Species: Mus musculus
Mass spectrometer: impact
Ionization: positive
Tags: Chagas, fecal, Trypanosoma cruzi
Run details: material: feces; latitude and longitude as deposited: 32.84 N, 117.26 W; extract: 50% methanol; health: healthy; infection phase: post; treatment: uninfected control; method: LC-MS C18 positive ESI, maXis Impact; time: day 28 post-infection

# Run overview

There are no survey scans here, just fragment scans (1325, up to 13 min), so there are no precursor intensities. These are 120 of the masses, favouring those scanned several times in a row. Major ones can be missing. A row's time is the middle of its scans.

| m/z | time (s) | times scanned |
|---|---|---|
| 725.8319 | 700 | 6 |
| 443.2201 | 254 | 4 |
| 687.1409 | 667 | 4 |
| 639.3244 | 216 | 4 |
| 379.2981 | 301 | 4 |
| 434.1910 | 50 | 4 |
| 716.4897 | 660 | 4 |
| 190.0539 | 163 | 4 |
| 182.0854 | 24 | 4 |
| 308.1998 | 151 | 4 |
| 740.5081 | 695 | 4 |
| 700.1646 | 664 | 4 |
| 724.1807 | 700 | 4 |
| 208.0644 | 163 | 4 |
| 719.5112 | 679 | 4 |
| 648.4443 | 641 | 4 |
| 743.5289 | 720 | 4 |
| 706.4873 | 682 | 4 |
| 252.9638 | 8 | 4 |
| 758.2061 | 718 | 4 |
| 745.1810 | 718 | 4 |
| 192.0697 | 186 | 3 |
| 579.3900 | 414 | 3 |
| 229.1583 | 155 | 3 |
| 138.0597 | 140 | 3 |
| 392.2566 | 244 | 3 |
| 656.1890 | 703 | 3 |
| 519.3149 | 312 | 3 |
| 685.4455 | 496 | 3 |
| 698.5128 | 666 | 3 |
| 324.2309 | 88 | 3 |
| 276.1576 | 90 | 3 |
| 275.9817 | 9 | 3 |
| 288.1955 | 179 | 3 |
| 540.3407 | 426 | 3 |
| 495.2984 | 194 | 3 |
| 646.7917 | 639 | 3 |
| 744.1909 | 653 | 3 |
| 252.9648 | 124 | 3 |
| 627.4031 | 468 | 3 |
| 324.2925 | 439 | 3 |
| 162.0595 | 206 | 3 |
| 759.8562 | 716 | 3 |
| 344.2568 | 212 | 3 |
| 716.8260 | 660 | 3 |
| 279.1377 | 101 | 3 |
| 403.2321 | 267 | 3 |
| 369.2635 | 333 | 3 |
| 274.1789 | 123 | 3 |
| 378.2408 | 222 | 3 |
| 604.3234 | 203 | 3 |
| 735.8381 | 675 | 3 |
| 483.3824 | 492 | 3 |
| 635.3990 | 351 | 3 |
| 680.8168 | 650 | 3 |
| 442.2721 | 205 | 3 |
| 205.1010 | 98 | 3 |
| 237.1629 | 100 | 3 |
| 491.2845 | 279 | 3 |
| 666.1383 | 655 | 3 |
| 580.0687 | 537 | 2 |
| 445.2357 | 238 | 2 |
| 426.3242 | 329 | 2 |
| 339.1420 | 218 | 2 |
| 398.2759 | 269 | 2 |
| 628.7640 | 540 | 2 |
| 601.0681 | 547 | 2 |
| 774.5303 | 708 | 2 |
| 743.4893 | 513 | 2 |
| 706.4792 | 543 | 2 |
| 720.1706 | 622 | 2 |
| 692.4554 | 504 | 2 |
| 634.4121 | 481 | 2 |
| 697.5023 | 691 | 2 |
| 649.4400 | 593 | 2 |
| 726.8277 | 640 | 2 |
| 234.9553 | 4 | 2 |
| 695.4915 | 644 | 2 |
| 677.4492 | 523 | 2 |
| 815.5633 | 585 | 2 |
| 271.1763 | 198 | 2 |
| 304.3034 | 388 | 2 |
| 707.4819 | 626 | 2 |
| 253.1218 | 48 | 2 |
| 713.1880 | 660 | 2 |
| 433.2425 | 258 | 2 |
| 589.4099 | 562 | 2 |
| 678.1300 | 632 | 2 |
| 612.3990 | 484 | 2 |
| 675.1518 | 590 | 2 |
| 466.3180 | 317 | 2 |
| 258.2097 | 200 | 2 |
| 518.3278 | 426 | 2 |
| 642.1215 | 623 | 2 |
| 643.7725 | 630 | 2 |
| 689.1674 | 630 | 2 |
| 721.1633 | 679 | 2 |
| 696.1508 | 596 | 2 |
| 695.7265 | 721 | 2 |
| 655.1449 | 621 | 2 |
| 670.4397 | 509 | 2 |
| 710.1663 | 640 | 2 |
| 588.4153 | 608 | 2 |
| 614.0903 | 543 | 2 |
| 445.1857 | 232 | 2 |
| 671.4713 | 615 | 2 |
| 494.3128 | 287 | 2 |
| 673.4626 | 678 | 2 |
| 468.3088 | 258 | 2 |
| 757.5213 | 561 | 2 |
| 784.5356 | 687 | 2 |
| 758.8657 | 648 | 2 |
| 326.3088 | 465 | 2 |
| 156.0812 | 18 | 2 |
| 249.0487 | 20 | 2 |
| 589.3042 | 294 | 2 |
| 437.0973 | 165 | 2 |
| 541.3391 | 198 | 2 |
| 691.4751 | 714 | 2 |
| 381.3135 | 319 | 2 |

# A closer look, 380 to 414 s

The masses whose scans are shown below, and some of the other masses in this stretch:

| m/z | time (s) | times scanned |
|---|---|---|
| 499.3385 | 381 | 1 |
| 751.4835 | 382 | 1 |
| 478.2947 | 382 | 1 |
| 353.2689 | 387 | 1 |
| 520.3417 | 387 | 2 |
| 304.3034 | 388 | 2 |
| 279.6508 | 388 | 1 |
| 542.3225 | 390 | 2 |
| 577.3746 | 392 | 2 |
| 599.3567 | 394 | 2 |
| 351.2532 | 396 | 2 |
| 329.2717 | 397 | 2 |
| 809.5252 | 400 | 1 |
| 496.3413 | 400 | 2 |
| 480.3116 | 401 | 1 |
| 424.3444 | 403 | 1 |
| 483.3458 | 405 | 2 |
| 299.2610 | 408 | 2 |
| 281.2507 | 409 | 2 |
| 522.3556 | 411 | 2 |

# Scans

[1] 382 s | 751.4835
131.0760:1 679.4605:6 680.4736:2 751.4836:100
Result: Ion formula probably C36H72NaO14+. This ion alone may not settle the call.
Annotated peaks:
679.4605 C33H68NaO12+ loss of C3H4O2
751.4836 precursor

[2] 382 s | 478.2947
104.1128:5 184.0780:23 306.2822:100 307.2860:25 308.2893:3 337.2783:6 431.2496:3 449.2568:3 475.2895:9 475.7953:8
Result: Ion formula C23H45NO7P+; adduct and structure open. Class: Glycerophospholipids. This scan alone may not settle the call.
Annotated peaks:
306.2822 C20H36NO+

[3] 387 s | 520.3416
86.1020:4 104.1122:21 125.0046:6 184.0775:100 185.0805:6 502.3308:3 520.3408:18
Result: Likely formula C26H50NO7P ([M+H]+, ion C26H51NO7P+). Class: Glycerophospholipids.
Annotated peaks:
184.0775 C12H10NO+
520.3408 precursor

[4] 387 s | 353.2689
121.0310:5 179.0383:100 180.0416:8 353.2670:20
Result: Ion formula probably C21H37O4+. This scan alone may not settle the call. Some main peaks are unassigned, so the spectrum may be mixed.

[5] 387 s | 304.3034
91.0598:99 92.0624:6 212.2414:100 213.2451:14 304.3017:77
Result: Ion formula C21H38N+; adduct and structure open. This scan alone may not settle the call. Some main peaks are unassigned, so the spectrum may be mixed.

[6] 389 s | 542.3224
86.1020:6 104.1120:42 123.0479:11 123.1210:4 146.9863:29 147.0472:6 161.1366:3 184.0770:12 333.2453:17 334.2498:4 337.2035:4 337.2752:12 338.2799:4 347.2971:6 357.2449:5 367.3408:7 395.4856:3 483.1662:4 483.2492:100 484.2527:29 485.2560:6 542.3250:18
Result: Comes out with scan 3, and the two masses fit one molecule, C26H50NO7P, as [M+H]+ there and [M+Na]+ here. The ion is then C26H50NNaO7P+.
Annotated peaks:
184.0770 C12H10NO+
333.2453 C21H33O3+
347.2971 C23H39O2+
357.2449 C23H33O3+
483.2492 C23H41NaO7P+ loss of C3H9N
542.3250 precursor

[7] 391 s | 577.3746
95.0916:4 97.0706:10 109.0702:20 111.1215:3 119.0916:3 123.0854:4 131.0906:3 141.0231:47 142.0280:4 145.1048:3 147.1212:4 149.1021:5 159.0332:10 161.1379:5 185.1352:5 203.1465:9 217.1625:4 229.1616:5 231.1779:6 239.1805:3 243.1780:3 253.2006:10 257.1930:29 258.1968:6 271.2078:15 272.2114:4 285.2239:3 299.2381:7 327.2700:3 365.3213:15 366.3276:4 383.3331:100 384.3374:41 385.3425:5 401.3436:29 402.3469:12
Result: Likely formula C33H52O8 ([M+H]+, ion C33H53O8+). Class: Steroids and steroid derivatives.
Annotated peaks:
229.1616 C16H21O+
257.1930 C18H25O+
271.2078 C19H27O+
299.2381 C21H31O+
365.3213 C27H41+
383.3331 C27H43O+
401.3436 C27H45O2+

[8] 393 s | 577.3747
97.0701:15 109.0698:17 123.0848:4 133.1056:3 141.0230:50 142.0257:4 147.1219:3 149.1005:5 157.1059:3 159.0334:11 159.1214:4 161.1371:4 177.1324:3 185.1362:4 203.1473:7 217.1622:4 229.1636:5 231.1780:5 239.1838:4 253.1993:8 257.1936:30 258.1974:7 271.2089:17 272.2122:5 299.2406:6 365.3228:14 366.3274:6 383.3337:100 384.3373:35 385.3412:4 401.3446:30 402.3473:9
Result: Likely formula C33H52O8 ([M+H]+, ion C33H53O8+). Class: Steroids and steroid derivatives.
Annotated peaks:
271.2089 C19H27O+
299.2406 C21H31O+
365.3228 C27H41+
383.3337 C27H43O+
401.3446 C27H45O2+

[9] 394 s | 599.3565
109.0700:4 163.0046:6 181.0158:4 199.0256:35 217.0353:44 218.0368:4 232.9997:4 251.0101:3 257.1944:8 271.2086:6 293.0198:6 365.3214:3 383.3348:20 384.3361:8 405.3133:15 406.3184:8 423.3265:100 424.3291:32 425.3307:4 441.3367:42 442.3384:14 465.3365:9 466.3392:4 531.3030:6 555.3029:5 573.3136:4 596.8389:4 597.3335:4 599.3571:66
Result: Comes out with scan 7, and the two masses fit one molecule, C33H52O8, as [M+H]+ there and [M+Na]+ here. The ion is then C33H52NaO8+.
Annotated peaks:
199.0256 C8H7O6+
217.0353 C8H9O7+
271.2086 C19H27O+
383.3348 C27H43O+
405.3133 C27H42NaO+
423.3265 C27H44NaO2+
599.3571 precursor

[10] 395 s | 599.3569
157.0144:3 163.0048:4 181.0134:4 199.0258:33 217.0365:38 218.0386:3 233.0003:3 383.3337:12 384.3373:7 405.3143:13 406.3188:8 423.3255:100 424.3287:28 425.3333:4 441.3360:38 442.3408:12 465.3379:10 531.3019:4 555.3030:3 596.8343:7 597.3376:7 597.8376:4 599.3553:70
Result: Elutes with scan 7, and the two masses fit one molecule, C33H52O8, as [M+H]+ there and [M+Na]+ here. So this ion is probably C33H52NaO8+.
Annotated peaks:
199.0258 C8H7O6+
217.0365 C8H9O7+
383.3337 C27H43O+
405.3143 C27H42NaO+
423.3255 C27H44NaO2+
441.3360 C27H46NaO3+
599.3553 precursor

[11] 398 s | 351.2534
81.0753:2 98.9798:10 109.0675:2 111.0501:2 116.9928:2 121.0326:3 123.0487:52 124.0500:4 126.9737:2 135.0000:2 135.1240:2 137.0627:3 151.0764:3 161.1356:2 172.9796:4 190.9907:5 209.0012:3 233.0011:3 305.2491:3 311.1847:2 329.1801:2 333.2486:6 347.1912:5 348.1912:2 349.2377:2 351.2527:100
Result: Ion formula probably C19H36NaO4+. This ion alone may not settle the call.

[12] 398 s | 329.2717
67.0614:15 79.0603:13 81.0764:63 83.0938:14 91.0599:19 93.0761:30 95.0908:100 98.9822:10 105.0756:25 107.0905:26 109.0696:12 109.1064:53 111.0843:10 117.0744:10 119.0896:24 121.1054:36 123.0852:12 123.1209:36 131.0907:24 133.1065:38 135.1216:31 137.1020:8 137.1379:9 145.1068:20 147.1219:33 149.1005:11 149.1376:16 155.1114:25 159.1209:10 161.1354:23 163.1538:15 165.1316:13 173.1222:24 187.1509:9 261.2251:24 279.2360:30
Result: Ion formula C19H37O4+; adduct and structure open. Some main peaks are unassigned, so the spectrum may be mixed.

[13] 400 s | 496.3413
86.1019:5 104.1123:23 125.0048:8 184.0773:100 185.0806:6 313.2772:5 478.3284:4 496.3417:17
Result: Ion formula C24H51NO7P+; adduct and structure open. This scan alone may not settle the call.
Annotated peaks:
184.0773 C12H10NO+
313.2772 C19H37O3+
496.3417 precursor

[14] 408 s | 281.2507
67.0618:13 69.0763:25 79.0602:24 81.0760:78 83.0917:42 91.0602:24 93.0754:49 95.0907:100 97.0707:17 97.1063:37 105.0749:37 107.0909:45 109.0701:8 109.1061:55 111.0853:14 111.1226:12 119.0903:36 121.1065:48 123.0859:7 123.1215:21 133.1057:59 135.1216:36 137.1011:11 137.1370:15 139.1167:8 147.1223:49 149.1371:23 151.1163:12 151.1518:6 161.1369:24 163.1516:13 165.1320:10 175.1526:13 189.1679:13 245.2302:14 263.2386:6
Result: Ion formula C18H33O2+; adduct and structure open. Some main peaks are unassigned, so the spectrum may be mixed.

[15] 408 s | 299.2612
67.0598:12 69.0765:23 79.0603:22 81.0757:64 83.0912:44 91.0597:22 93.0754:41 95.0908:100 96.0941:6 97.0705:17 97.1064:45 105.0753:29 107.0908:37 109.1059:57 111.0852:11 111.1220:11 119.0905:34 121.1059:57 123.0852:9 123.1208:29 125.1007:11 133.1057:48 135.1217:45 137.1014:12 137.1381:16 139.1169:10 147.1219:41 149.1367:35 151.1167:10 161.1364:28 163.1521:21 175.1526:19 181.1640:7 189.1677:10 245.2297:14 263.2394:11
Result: Ion formula probably C18H35O3+. This scan alone may not settle the call. Some main peaks are unassigned, so the spectrum may be mixed.

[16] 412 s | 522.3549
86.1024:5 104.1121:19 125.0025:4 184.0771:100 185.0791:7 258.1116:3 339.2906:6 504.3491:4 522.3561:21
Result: Ion formula C26H53NO7P+; adduct and structure open. Class: Glycerophospholipids. This scan alone may not settle the call.
Annotated peaks:
184.0771 C12H10NO+
339.2906 C21H39O3+
504.3491 C26H51NO6P+ loss of H2O

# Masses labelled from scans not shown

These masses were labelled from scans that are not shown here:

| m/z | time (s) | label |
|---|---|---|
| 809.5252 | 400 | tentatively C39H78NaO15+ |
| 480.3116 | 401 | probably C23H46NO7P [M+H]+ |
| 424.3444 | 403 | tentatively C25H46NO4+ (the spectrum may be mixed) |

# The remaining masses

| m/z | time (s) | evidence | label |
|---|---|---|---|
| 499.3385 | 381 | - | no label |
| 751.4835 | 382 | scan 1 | tentatively C36H72NaO14+ |
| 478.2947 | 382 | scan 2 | probably C23H45NO7P+ |
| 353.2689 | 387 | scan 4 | tentatively C21H37O4+ (the spectrum may be mixed) |
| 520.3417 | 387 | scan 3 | probably C26H50NO7P [M+H]+ |
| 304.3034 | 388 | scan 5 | probably C21H38N+ (the spectrum may be mixed) |
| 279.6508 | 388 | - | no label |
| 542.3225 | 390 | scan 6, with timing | probably [M+Na]+ of the molecule that gives 520.3417 (C26H50NO7P) |
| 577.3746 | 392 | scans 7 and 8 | probably C33H52O8 [M+H]+ |
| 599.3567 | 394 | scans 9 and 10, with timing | probably [M+Na]+ of the molecule that gives 577.3746 (C33H52O8) |
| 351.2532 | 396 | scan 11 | tentatively C19H36NaO4+ |
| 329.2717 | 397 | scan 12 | probably C19H37O4+ (the spectrum may be mixed) |
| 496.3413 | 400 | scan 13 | probably C24H51NO7P+ |
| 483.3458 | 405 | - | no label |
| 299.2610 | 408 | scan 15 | tentatively C18H35O3+ (the spectrum may be mixed) |
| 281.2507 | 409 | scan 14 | probably C18H33O2+ (the spectrum may be mixed) |
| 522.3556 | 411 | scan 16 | probably C26H53NO7P+ |

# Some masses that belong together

- At 387 s, 2 masses probably come from one molecule, C26H50NO7P: 520.3417 [M+H]+ and 542.3225 [M+Na]+.
- At 392 s, 2 masses probably come from one molecule, C33H52O8: 577.3746 [M+H]+ and 599.3567 [M+Na]+.